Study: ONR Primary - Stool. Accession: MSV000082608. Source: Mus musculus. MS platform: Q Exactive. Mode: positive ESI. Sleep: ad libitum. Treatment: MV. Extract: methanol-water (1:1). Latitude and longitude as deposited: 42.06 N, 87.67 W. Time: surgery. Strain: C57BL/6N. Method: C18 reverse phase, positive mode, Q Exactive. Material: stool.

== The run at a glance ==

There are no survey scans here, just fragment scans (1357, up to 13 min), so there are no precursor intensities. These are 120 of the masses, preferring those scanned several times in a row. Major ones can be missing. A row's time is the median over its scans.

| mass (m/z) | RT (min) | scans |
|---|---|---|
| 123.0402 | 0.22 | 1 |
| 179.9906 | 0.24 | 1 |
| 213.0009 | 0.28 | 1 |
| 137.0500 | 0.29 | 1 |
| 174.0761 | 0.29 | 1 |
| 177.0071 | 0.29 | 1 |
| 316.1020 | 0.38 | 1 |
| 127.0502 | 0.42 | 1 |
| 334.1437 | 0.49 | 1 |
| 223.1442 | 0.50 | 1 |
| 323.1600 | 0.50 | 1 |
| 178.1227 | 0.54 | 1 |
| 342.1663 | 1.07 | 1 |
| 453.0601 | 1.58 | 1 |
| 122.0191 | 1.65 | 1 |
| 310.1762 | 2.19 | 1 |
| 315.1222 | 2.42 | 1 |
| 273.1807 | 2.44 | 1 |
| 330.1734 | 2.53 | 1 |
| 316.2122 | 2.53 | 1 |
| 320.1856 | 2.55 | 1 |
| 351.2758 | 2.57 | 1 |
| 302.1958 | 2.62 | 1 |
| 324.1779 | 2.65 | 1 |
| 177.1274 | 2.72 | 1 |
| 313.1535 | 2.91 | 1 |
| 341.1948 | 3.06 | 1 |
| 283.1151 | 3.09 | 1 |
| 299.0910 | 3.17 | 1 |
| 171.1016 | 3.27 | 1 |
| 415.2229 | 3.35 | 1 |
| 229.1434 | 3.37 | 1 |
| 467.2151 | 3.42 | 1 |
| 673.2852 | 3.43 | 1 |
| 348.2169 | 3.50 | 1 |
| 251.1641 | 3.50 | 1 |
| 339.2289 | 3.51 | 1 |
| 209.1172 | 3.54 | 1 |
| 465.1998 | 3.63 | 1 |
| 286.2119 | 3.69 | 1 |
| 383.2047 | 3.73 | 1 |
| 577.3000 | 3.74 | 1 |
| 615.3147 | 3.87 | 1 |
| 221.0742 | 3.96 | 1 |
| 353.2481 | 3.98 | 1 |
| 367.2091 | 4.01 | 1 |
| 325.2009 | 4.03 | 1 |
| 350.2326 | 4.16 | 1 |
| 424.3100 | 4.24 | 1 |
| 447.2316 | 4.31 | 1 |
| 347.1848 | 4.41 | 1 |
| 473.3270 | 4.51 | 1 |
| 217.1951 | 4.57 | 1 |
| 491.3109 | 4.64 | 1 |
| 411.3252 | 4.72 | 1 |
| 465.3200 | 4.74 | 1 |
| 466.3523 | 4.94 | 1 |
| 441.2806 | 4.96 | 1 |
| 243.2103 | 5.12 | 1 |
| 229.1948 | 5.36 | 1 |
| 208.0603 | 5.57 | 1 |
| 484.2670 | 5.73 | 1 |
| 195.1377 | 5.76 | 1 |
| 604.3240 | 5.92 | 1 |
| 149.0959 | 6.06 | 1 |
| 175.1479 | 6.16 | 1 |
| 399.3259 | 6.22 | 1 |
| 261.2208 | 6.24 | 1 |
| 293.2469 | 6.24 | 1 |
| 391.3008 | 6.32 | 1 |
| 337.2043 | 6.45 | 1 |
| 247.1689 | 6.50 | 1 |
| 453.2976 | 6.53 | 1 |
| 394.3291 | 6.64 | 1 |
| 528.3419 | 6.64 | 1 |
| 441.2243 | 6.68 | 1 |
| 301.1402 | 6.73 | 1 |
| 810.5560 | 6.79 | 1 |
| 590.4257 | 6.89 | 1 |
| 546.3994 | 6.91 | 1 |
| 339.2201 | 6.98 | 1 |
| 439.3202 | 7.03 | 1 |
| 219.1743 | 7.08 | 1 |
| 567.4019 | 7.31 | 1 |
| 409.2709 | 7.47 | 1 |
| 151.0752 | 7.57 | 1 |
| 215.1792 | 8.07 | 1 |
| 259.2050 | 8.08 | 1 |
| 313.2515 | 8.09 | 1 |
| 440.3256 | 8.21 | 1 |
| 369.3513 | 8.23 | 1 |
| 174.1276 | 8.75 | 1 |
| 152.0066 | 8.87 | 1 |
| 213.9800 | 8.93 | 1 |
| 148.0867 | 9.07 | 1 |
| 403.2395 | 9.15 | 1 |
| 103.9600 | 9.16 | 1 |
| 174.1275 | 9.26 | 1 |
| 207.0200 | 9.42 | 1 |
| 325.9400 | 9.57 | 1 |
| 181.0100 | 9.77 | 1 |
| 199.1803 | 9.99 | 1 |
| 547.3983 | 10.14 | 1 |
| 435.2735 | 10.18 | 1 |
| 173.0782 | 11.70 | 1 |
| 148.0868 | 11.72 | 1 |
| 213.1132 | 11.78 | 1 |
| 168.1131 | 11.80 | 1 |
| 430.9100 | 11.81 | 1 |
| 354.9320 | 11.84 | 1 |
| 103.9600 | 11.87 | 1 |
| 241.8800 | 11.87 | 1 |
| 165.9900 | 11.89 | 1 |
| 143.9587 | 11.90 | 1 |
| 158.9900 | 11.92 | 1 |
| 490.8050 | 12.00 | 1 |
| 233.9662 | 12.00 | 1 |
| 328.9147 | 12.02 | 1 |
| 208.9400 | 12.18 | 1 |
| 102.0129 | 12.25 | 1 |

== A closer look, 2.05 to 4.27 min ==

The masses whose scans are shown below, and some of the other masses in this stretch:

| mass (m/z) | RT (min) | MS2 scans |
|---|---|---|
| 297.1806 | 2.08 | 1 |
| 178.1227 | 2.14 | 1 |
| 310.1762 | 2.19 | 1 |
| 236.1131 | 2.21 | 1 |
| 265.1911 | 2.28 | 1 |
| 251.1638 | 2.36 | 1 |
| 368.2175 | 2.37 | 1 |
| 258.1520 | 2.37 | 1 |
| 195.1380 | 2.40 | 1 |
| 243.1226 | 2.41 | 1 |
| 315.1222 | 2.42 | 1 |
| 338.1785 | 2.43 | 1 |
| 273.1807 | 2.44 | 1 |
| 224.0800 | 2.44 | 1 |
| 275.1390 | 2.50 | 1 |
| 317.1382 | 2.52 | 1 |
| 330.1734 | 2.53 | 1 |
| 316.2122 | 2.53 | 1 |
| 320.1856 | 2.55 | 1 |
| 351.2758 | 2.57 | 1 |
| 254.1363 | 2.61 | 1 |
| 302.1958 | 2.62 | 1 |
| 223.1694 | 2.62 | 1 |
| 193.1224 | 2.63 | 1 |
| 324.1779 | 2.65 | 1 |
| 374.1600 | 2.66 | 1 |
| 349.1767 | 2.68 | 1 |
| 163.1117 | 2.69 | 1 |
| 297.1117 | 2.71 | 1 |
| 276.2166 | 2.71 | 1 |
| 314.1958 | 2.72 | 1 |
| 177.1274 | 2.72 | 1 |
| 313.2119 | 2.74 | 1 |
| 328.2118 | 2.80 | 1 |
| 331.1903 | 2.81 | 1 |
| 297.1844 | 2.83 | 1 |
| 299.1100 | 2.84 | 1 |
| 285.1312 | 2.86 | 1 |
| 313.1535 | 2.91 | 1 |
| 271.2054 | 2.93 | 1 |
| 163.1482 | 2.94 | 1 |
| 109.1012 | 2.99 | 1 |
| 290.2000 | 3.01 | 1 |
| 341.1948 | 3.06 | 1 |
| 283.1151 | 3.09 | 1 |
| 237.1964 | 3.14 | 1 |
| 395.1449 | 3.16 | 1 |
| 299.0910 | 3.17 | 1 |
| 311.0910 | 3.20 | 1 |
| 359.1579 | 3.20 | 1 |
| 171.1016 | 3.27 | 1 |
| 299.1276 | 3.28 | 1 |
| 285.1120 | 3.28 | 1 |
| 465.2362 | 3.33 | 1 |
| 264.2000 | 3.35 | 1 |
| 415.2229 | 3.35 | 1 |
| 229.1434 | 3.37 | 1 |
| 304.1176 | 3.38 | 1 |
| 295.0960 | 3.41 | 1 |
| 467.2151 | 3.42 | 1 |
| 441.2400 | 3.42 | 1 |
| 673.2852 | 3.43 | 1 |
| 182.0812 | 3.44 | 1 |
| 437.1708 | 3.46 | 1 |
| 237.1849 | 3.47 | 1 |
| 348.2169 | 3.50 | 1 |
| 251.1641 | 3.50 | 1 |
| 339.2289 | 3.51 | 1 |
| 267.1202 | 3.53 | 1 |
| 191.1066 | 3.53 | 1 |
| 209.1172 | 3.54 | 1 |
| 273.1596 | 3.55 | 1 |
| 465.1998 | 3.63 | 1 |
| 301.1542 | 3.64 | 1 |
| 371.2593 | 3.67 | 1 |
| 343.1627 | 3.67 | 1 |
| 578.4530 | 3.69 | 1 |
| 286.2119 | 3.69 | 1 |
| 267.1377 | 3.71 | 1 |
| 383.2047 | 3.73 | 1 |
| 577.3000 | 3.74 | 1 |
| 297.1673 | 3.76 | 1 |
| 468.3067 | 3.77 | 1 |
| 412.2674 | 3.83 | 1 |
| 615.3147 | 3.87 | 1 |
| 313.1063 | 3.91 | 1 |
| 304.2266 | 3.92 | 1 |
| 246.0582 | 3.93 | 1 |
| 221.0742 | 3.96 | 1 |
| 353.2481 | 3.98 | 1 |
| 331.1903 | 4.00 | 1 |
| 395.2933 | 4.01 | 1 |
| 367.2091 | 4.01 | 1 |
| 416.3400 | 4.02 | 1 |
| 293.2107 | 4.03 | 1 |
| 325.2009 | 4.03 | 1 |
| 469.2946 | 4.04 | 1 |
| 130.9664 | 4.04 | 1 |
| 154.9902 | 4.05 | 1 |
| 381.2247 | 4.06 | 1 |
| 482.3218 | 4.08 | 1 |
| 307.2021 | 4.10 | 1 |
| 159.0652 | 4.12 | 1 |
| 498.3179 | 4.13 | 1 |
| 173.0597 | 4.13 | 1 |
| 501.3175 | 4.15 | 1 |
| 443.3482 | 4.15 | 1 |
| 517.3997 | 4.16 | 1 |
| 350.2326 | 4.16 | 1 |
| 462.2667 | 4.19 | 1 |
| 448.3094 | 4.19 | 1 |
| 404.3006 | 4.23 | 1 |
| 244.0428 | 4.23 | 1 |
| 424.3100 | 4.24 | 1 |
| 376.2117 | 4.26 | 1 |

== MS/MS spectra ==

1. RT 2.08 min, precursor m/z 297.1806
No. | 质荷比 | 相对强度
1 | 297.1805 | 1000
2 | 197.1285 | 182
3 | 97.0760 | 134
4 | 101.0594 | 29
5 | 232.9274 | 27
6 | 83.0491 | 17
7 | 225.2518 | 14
Best ion formula, uncertain: C15H25N2O4+.

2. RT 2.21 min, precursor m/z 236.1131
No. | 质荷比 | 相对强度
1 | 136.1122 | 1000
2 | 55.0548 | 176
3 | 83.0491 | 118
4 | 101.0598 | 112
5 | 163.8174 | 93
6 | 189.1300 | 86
Small ions: 101.0598 C5H9O2+, 83.0491 C5H7O+, 55.0548 C4H7+.

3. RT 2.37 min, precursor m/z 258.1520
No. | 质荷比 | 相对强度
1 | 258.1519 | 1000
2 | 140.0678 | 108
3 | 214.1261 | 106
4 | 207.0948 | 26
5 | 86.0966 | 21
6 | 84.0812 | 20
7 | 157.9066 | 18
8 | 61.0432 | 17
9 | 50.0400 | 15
Small ions: 86.0966 C5H12N+, 84.0812 C5H10N+. Often a marker: 86.0966 (leucine or isoleucine immonium), 84.0812 (lysine or pipecolate immonium); isomers are possible.

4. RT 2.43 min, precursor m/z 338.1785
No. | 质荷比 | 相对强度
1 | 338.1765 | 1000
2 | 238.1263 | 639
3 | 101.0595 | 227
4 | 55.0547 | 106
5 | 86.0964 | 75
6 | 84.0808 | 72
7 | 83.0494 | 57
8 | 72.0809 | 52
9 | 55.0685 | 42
Small ions: 101.0595 C5H9O2+, 86.0964 C5H12N+, 84.0808 C5H10N+, 83.0494 C5H7O+, 55.0547 C4H7+. Tentative formulas, best first: C18H28NO3S+, score 0.85. If right, neutral C18H27NO3S, [M+H]+.

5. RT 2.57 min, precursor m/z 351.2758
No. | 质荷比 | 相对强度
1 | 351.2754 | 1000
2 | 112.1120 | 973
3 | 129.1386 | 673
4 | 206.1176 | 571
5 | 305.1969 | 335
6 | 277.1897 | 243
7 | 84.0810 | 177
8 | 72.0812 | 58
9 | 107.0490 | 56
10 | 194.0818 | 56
C19H35N4O2+; most likely C19H34N4O2 as [M+H]+. No structure assigned. Class: Phenols.
Chance of each structure for C19H34N4O2 [M+H]+: NCCCNCCCCNCCCNC(=O)CCc1ccc(O)cc1: 0.45; NCCCNCCCCNCCCNC(=O)CCc1ccccc1O: 0.06; NCCCNCCCCNCCCNC(=O)CCc1cccc(O)c1: 0.05; none of these: 0.44

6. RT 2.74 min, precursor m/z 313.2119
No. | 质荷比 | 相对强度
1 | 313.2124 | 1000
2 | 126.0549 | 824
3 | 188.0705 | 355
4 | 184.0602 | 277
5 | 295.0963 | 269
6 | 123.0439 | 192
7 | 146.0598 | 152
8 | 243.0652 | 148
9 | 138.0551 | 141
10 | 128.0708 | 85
Fragments: 184.0602 C8H10NO4+, 146.0598 C9H8NO+, 138.0551 C7H8NO2+, 128.0708 C6H10NO2+, 126.0549 C6H8NO2+, 123.0439 C7H7O2+. Best ion formula, uncertain: C16H29N2O4+.

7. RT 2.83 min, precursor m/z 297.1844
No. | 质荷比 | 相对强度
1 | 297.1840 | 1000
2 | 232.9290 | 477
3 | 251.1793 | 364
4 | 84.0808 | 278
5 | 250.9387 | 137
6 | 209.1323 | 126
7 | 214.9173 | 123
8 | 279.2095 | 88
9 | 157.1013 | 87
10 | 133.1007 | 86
Neutral losses: CH2O2 to 251.1793. Small ions: 157.1013 C12H13+, 133.1007 C10H13+, 84.0808 C5H10N+. Often a marker: 84.0808 (lysine or pipecolate immonium); isomers are possible.

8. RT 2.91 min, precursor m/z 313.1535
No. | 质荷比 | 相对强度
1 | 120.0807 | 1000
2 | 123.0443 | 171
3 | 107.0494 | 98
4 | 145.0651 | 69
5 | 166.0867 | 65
Assigned product ions: 123.0443 C7H7O2+, 120.0807 C8H10N+, 107.0494 C7H7O+. [M+H]+ of C18H20N2O3; probably Phe-Phe, NC(Cc1ccccc1)C(=O)NC(Cc1ccccc1)C(=O)O or a near isomer.

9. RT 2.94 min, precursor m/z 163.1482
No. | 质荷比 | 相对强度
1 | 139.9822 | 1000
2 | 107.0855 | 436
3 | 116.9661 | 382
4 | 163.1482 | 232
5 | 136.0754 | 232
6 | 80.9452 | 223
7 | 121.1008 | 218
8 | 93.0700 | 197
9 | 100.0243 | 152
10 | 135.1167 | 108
Neutral losses: C2H4 to 135.1167, C3H6 to 121.1008, C4H8 to 107.0855. Composition C12H19+; not identified further. This scan alone may not settle the call. Some main peaks are unassigned, so the spectrum may be mixed.

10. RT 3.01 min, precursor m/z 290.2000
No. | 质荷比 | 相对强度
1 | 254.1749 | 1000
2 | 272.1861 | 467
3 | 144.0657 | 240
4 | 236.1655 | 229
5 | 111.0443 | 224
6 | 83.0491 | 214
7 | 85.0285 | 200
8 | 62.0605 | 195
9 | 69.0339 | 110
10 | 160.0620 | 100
Small ions: 85.0285 C4H5O2+, 83.0491 C5H7O+, 69.0339 C4H5O+, 62.0605 C2H8NO+.

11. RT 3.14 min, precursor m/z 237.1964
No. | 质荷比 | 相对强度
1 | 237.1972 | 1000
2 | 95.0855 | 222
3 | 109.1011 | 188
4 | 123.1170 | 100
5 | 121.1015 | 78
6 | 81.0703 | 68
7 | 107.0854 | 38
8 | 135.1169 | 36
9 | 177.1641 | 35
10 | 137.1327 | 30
Tentative formulas, best first: C14H25N2O+, score 0.54. If right, neutral C14H24N2O, [M+H]+. If C14H25N2O+: peaks explained: 123.1170 C9H15+, 121.1015 C9H13+, 109.1011 C8H13+, 107.0854 C8H11+, 95.0855 C7H11+, 81.0703 C6H9+. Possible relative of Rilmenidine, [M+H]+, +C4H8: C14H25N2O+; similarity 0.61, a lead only.

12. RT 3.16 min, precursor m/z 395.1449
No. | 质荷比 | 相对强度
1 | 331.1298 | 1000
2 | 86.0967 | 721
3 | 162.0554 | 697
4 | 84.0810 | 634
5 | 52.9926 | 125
Neutral losses: CH2O2 + H2O to 331.1298. Small ions: 86.0967 C5H12N+, 84.0810 C5H10N+. Often a marker: 86.0967 (leucine or isoleucine immonium), 84.0810 (lysine or pipecolate immonium); isomers are possible. Tentative formulas, best first: C18H23N2O8+, score 0.50. If right, neutral C18H22N2O8, [M+H]+.

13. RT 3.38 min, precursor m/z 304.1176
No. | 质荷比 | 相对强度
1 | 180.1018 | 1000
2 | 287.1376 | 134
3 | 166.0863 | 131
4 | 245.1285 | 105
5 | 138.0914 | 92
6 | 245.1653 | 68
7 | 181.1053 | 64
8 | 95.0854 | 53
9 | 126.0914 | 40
Tentative formulas, best first: C16H18NO5+, score 0.59. If right, neutral C16H17NO5, [M+H]+. If C16H18NO5+: assigned ions: 180.1018 C10H14NO2+, 166.0863 C9H12NO2+, 138.0914 C8H12NO+, 126.0914 C7H12NO+, 95.0854 C7H11+.

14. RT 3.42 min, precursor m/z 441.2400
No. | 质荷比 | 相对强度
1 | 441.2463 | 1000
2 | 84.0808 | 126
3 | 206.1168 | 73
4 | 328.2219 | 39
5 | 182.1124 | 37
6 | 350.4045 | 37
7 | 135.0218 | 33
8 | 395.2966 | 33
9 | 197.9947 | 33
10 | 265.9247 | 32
Small ions: 84.0808 C5H10N+. Often a marker: 84.0808 (lysine or pipecolate immonium); isomers are possible.

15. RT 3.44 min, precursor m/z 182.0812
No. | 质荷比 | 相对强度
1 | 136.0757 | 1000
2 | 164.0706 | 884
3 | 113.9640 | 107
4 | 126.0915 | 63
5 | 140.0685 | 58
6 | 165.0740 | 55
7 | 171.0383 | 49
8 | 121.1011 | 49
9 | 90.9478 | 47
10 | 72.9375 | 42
Neutral losses: H2O to 164.0706, CH2O2 to 136.0757. Peaks explained: 164.0706 C9H10NO2+, 136.0757 C8H10NO+, 126.0915 C7H12NO+. C9H12NO3+; most likely C9H11NO3 as [M+H]+. No structure assigned.
Chance of each structure for C9H11NO3 [M+H]+: Tyrosine, NC(Cc1ccc(O)cc1)C(=O)O: 0.13; none of these: 0.87

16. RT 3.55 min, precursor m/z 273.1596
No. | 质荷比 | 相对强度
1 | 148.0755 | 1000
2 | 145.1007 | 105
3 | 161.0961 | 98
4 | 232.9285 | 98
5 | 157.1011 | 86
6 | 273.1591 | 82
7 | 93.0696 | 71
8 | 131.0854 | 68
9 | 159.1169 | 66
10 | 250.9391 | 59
Best ion formula, uncertain: C16H21N2O2+. May be an in-source fragment.

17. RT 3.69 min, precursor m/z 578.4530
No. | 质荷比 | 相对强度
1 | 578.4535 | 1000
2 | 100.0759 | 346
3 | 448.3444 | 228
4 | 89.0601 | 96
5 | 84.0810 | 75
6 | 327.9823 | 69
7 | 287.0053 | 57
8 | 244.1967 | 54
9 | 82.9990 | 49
Fragment formulas: 100.0759 C5H10NO+, 84.0810 C5H10N+. [M+H]+ of C33H59N3O5; a weak lead is CC(=O)NCCCCNCCCNC(=O)CCC(C)C1CCC2C3C(O)C(O)C4CC(O)CCC4(C)C3CCC12C or something close to it.
Chance of each structure for C33H59N3O5 [M+H]+: CC(=O)NCCCCNCCCNC(=O)CCC(C)C1CCC2C3C(O)C(O)C4CC(O)CCC4(C)C3CCC12C: 0.31; CC(=O)NCCCNCCCCNC(=O)CCC(C)C1CCC2C3C(O)CC4CC(O)CCC4(C)C3CC(O)C12C (in silico): 0.04; CC(=O)NCCCNCCCCNC(=O)CCC(C)C1CCC2C3C(O)C(O)C4CC(O)CCC4(C)C3CCC12C (in silico): 0.03; none of these: 0.62

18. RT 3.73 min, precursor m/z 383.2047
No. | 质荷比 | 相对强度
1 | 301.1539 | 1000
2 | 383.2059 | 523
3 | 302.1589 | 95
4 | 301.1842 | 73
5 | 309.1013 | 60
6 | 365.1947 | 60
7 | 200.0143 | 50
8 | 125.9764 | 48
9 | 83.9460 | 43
Tentative formulas, best first: C14H32N4O6P+, score 0.08.

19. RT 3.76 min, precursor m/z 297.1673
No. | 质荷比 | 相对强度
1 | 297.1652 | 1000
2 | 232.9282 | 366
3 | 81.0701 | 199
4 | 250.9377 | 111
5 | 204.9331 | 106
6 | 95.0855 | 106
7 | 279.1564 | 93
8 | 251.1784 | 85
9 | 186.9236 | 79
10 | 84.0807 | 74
Neutral losses: H2O to 279.1564. Small ions: 95.0855 C7H11+, 84.0807 C5H10N+, 81.0701 C6H9+. Often a marker: 84.0807 (lysine or pipecolate immonium); isomers are possible.

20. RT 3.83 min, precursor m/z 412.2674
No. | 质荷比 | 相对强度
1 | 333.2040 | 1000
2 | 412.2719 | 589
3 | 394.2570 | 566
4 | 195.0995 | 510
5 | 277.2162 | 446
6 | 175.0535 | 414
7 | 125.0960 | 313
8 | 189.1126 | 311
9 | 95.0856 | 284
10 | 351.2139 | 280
Neutral losses: H2O to 394.2570. Small ions: 125.0960 C8H13O+, 95.0856 C7H11+. Tentative formulas, best first: C20H39NNaO6+, score 0.13.

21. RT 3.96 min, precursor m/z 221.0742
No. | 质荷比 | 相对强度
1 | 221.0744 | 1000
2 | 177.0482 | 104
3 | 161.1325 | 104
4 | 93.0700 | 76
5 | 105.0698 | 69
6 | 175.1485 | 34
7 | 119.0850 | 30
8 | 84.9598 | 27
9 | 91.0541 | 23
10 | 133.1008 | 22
Tentatively 2-(4-Morpholinyl)benzothiazole, c1ccc2sc(N3CCOCC3)nc2c1 (C11H12N2OS, [M+H]+). The call may need more than this one scan.
Chance of each structure for C11H12N2OS [M+H]+: 2-(4-Morpholinyl)benzothiazole, c1ccc2sc(N3CCOCC3)nc2c1: 0.54; none of these: 0.46

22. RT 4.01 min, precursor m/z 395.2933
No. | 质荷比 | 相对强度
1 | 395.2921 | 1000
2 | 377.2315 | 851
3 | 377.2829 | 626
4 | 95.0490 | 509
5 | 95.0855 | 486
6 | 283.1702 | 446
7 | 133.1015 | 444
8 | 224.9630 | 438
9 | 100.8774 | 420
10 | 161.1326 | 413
Neutral losses: H2O to 377.2829. Best ion formula, uncertain: C27H39O2+. This scan alone may not settle the call.
Chance of each structure for C27H38O2 [M+H]+: CC(CC#CC(C)(C)O)C1CCC2C3CC=C4C=C(O)C=CC4(C)C3CCC12C: 0.09; C=C1CCC(O)CC1=CC=C1CCCC2(C)C(C(C)CC#CC(C)(C)O)=CCC12: 0.06; C=C1CCC(O)CC1=CC=C1CCCC2(C)C(C(C)CC#CC(C)C)=CC(O)C12: 0.04; C=C1CCC(O)CC1=CC=C1CCCC2(C)C(C(C)C=CC(O)C3CC3)=CCC12: 0.03; none of these: 0.78

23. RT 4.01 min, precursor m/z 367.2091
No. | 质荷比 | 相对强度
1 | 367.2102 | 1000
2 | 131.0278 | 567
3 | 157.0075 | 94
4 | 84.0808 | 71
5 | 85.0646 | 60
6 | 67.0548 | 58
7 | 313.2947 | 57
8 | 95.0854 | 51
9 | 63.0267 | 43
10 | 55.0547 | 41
Small ions: 95.0854 C7H11+, 85.0646 C5H9O+, 84.0808 C5H10N+, 67.0548 C5H7+, 55.0547 C4H7+.

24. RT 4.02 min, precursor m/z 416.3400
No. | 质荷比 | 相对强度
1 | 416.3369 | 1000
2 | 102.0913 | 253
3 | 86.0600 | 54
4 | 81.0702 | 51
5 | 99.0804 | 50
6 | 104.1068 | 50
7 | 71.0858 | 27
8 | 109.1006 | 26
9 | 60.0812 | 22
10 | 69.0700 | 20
Small ions: 104.1068 C5H14NO+, 102.0913 C5H12NO+, 99.0804 C6H11O+, 86.0600 C4H8NO+, 81.0702 C6H9+. Often a marker: 104.1068 (choline); isomers are possible.

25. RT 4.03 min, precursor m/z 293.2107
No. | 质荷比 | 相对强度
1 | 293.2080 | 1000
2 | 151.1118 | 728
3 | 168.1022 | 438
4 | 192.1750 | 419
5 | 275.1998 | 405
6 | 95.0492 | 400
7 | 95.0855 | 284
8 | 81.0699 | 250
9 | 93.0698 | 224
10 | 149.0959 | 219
Neutral losses: H2O to 275.1998. Small ions: 151.1118 C10H15O+, 95.0855 C7H11+, 95.0492 C6H7O+, 93.0698 C7H9+, 81.0699 C6H9+.

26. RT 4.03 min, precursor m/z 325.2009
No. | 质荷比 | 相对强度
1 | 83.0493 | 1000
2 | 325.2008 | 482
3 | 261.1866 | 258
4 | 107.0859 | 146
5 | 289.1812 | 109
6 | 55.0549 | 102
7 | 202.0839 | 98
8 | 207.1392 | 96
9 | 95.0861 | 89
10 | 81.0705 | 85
Neutral losses: 2 H2O to 289.1812. Best ion formula, uncertain: C18H29O5+.

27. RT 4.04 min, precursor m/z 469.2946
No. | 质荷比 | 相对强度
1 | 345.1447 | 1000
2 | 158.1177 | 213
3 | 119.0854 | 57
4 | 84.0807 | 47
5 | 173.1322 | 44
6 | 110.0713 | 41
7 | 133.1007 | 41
Best ion formula, uncertain: C29H41O5+. May be an in-source fragment. Some main peaks are unassigned, so the spectrum may be mixed.

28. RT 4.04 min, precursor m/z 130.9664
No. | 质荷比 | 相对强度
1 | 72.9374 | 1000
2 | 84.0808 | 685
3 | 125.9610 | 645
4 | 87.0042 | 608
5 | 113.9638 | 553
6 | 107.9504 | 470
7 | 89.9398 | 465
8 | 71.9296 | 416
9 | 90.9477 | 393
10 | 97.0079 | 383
Likely inorganic or metal-containing ion.

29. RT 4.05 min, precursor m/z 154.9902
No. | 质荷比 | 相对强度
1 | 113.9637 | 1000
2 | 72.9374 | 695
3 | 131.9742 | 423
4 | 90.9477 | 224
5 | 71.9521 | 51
Likely inorganic or metal-containing ion.

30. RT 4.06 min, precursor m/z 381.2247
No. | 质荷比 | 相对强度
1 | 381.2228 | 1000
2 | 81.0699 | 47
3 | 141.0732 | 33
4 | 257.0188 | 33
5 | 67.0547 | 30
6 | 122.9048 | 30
Best ion formula, uncertain: C19H34NaO6+. This ion alone may not settle the call.

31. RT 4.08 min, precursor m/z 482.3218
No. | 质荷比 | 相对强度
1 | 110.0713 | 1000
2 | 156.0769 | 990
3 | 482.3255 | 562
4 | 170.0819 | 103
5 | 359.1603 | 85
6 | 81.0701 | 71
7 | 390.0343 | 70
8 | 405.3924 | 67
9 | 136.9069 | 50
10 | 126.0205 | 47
Small ions: 156.0769 C6H10N3O2+, 110.0713 C5H8N3+, 81.0701 C6H9+. Often a marker: 110.0713 (histidine immonium); isomers are possible. Tentative formulas, best first: C25H44N3O6+, score 0.19.

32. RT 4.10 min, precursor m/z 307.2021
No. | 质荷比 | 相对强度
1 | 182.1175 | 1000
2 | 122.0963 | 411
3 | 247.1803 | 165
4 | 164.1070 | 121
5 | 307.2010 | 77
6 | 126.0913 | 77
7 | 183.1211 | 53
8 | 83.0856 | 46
Neutral losses: C2H4O2 to 247.1803. Best ion formula, uncertain: C17H27N2O3+.

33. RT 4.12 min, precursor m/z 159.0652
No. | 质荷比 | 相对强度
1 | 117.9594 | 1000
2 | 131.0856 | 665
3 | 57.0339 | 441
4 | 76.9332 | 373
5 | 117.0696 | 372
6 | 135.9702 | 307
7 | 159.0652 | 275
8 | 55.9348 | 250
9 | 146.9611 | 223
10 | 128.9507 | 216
Best ion formula, uncertain: C7H11O4+. This scan alone may not settle the call.

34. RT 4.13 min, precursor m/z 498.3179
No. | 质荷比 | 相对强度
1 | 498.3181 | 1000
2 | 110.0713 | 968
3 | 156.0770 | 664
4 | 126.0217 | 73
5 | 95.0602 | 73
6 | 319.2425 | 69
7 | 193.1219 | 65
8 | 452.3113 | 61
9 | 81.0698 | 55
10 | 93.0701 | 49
Small ions: 156.0770 C6H10N3O2+, 110.0713 C5H8N3+, 95.0602 C5H7N2+, 93.0701 C7H9+, 81.0698 C6H9+. Often a marker: 110.0713 (histidine immonium); isomers are possible. Tentative formulas, best first: C25H44N3O7+, score 0.29.

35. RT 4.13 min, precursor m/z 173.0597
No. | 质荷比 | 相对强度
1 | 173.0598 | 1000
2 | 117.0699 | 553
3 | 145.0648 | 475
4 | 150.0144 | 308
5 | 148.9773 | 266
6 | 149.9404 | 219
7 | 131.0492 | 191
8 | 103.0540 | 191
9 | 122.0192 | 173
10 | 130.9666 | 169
Neutral losses: CO to 145.0648, C2H2O to 131.0492. Fragments: 145.0648 C10H9O+, 117.0699 C9H9+. Composition C11H9O2+; not identified further.

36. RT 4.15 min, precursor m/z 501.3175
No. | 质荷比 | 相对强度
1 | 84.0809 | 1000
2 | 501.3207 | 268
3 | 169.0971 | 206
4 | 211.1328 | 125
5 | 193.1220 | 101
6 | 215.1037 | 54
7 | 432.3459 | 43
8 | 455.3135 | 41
Small ions: 169.0971 C8H13N2O2+, 84.0809 C5H10N+. Often a marker: 84.0809 (lysine or pipecolate immonium); isomers are possible. Tentative formulas, best first: C26H41N6O4+, score 0.44.

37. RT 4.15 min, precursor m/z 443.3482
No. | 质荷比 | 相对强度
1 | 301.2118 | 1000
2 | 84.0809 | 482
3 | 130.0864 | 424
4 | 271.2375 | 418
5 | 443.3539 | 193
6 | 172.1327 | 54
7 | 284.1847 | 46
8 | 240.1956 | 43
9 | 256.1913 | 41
C24H47N2O5+; most likely C24H46N2O5 as [M+H]+. No structure assigned.

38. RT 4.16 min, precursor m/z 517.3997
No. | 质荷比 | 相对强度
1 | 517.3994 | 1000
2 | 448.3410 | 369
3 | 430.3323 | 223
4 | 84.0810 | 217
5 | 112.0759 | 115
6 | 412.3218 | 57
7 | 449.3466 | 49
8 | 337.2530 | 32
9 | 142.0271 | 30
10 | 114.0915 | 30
Best ion formula, uncertain: C31H53N2O4+. May be an in-source fragment.

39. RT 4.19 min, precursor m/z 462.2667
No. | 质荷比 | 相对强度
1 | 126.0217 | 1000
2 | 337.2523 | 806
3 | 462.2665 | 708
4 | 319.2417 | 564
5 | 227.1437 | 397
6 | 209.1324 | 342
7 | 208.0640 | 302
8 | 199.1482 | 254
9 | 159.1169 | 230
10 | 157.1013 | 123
Best ion formula, uncertain: C26H40NO4S+.

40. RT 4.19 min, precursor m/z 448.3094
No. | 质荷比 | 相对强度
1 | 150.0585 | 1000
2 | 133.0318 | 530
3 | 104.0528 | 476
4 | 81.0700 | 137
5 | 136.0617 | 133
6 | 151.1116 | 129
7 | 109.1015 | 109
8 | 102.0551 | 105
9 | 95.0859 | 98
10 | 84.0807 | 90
Small ions: 151.1116 C10H15O+, 136.0617 C5H6N5+, 109.1015 C8H13+, 102.0551 C4H8NO2+, 81.0700 C6H9+. Tentative formulas, best first: C23H46NO5S+, score 0.28.

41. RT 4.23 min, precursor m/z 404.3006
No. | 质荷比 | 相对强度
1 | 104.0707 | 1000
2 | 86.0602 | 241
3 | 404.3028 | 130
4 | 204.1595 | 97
Tentatively the lipid CAR 14:0;O2 (C21H41NO6, [M+H]+). This scan alone may not settle the call.

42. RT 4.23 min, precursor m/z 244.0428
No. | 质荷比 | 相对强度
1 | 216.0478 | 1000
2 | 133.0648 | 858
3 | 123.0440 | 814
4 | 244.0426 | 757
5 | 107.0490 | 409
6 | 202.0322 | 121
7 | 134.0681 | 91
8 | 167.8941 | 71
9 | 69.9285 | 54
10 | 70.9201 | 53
Neutral losses: CO to 216.0478, C2H2O to 202.0322. Best ion formula, uncertain: C13H10NO2S+.

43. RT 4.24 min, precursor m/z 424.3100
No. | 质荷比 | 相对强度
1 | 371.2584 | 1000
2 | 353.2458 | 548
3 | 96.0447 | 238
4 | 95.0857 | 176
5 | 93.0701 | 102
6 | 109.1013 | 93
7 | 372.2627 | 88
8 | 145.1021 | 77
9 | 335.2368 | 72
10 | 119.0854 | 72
Small ions: 119.0854 C9H11+, 109.1013 C8H13+, 96.0447 C5H6NO+, 95.0857 C7H11+, 93.0701 C7H9+.

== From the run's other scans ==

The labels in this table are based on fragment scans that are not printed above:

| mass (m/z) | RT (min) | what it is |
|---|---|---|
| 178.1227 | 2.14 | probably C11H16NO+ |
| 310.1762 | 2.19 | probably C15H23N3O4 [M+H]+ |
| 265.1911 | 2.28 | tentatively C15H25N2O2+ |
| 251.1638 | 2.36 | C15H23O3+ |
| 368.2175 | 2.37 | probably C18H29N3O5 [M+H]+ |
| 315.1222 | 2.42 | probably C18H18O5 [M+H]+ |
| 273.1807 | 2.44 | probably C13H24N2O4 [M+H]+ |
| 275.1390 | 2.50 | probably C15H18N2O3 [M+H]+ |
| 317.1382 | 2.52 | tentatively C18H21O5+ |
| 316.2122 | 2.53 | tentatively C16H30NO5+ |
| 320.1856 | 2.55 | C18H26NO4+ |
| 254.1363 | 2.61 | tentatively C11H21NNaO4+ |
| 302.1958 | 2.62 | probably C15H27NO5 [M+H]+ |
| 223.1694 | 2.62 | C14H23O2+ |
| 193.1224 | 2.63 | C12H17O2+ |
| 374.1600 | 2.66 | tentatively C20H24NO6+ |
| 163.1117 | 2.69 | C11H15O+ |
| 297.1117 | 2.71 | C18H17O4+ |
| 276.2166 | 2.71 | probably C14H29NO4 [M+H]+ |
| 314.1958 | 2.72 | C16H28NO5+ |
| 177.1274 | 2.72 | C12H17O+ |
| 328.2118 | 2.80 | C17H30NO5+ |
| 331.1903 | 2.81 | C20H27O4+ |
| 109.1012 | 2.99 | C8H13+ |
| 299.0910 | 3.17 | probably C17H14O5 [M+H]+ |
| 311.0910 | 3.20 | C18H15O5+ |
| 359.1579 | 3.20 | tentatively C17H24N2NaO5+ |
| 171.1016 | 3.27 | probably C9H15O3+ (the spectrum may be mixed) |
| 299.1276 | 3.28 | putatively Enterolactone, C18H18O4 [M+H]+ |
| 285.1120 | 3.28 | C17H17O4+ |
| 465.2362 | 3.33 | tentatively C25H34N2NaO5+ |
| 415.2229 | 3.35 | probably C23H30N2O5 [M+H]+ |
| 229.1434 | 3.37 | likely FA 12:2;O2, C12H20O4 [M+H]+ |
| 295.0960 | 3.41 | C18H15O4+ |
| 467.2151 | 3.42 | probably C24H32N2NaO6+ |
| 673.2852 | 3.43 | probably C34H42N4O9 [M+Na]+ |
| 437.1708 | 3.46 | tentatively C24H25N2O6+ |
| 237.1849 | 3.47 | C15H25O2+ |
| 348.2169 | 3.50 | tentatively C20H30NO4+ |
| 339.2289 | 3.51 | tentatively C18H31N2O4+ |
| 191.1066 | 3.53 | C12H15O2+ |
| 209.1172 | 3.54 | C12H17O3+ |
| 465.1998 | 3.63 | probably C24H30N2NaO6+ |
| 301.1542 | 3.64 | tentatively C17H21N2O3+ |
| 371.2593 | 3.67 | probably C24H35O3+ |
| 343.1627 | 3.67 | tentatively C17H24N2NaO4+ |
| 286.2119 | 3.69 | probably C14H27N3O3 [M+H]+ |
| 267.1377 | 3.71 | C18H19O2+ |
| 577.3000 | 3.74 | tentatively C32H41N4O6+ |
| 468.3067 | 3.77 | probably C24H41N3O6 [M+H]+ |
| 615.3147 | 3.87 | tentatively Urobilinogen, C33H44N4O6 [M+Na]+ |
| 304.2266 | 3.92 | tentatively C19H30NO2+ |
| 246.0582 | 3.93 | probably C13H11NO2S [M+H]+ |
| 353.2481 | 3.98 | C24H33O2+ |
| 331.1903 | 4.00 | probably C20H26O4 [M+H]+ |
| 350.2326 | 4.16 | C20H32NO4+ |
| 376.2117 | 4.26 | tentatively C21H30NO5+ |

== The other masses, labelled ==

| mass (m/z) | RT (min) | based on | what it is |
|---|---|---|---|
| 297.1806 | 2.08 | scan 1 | tentatively C15H25N2O4+ |
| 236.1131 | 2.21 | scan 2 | no label |
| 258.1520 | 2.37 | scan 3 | no label |
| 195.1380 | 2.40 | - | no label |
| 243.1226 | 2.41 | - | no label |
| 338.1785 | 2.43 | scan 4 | no label |
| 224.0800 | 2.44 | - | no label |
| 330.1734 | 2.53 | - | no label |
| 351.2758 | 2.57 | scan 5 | probably C19H34N4O2 [M+H]+ |
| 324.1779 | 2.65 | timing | probably [M+Na]+ of the molecule that gives 302.1958 (C15H27NO5) |
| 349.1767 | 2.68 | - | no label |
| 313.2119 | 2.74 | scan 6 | tentatively C16H29N2O4+ |
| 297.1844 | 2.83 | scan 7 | no label |
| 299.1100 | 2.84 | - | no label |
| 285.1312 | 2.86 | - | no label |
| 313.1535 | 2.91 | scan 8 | likely Phe-Phe or an isomer, C18H20N2O3 [M+H]+ |
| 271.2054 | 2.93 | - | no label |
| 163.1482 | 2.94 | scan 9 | probably C12H19+ (the spectrum may be mixed) |
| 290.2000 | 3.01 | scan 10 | no label |
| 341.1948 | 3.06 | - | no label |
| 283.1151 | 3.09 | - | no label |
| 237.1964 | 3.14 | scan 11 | no label |
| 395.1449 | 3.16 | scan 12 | no label |
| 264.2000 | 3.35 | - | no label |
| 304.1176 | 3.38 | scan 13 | no label |
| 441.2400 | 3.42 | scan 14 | no label |
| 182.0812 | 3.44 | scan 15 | probably C9H11NO3 [M+H]+ |
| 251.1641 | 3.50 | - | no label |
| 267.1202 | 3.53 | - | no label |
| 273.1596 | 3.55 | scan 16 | tentatively C16H21N2O2+ |
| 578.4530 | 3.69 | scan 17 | tentatively CC(=O)NCCCCNCCCNC(=O)CCC(C)C1CCC2C3C(O)C(O)C4CC(O)CCC4(C)C3CCC12C or an isomer, C33H59N3O5 [M+H]+ |
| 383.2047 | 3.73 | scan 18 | no label |
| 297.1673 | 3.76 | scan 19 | no label |
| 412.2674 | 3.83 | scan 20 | no label |
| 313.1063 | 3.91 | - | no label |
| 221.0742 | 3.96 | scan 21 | tentatively 2-(4-Morpholinyl)benzothiazole, C11H12N2OS [M+H]+, usually a lab contaminant |
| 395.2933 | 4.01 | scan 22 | tentatively C27H39O2+ |
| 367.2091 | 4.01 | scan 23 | no label |
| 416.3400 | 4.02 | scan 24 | no label |
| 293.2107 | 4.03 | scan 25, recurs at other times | no label (perhaps background, or a peak's tail) |
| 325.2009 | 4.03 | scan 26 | tentatively C18H29O5+ |
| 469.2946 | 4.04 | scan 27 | tentatively C29H41O5+ (the spectrum may be mixed) |
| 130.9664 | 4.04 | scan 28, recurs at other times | probably an inorganic or metal-containing ion (perhaps background, or a peak's tail) |
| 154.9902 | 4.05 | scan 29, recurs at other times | probably an inorganic or metal-containing ion (perhaps background, or a peak's tail) |
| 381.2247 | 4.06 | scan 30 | tentatively C19H34NaO6+ |
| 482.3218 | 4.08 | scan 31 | no label |
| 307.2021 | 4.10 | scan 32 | tentatively C17H27N2O3+ |
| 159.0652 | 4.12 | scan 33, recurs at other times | tentatively C7H11O4+ (perhaps background, or a peak's tail) |
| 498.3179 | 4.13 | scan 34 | no label |
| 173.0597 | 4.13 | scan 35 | probably C11H9O2+ |
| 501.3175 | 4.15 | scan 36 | no label |
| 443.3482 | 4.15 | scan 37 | probably C24H46N2O5 [M+H]+ |
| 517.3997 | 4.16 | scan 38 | tentatively C31H53N2O4+ |
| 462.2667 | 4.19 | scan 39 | tentatively C26H40NO4S+ |
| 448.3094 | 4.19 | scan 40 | no label |
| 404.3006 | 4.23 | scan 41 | tentatively CAR 14:0;O2, C21H41NO6 [M+H]+ |
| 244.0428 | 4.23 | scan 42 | tentatively C13H10NO2S+ |
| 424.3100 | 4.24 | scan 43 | no label |

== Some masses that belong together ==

- At 2.62 min, 2 masses probably come from one molecule, C15H27NO5: 302.1958 [M+H]+ and 324.1779 [M+Na]+.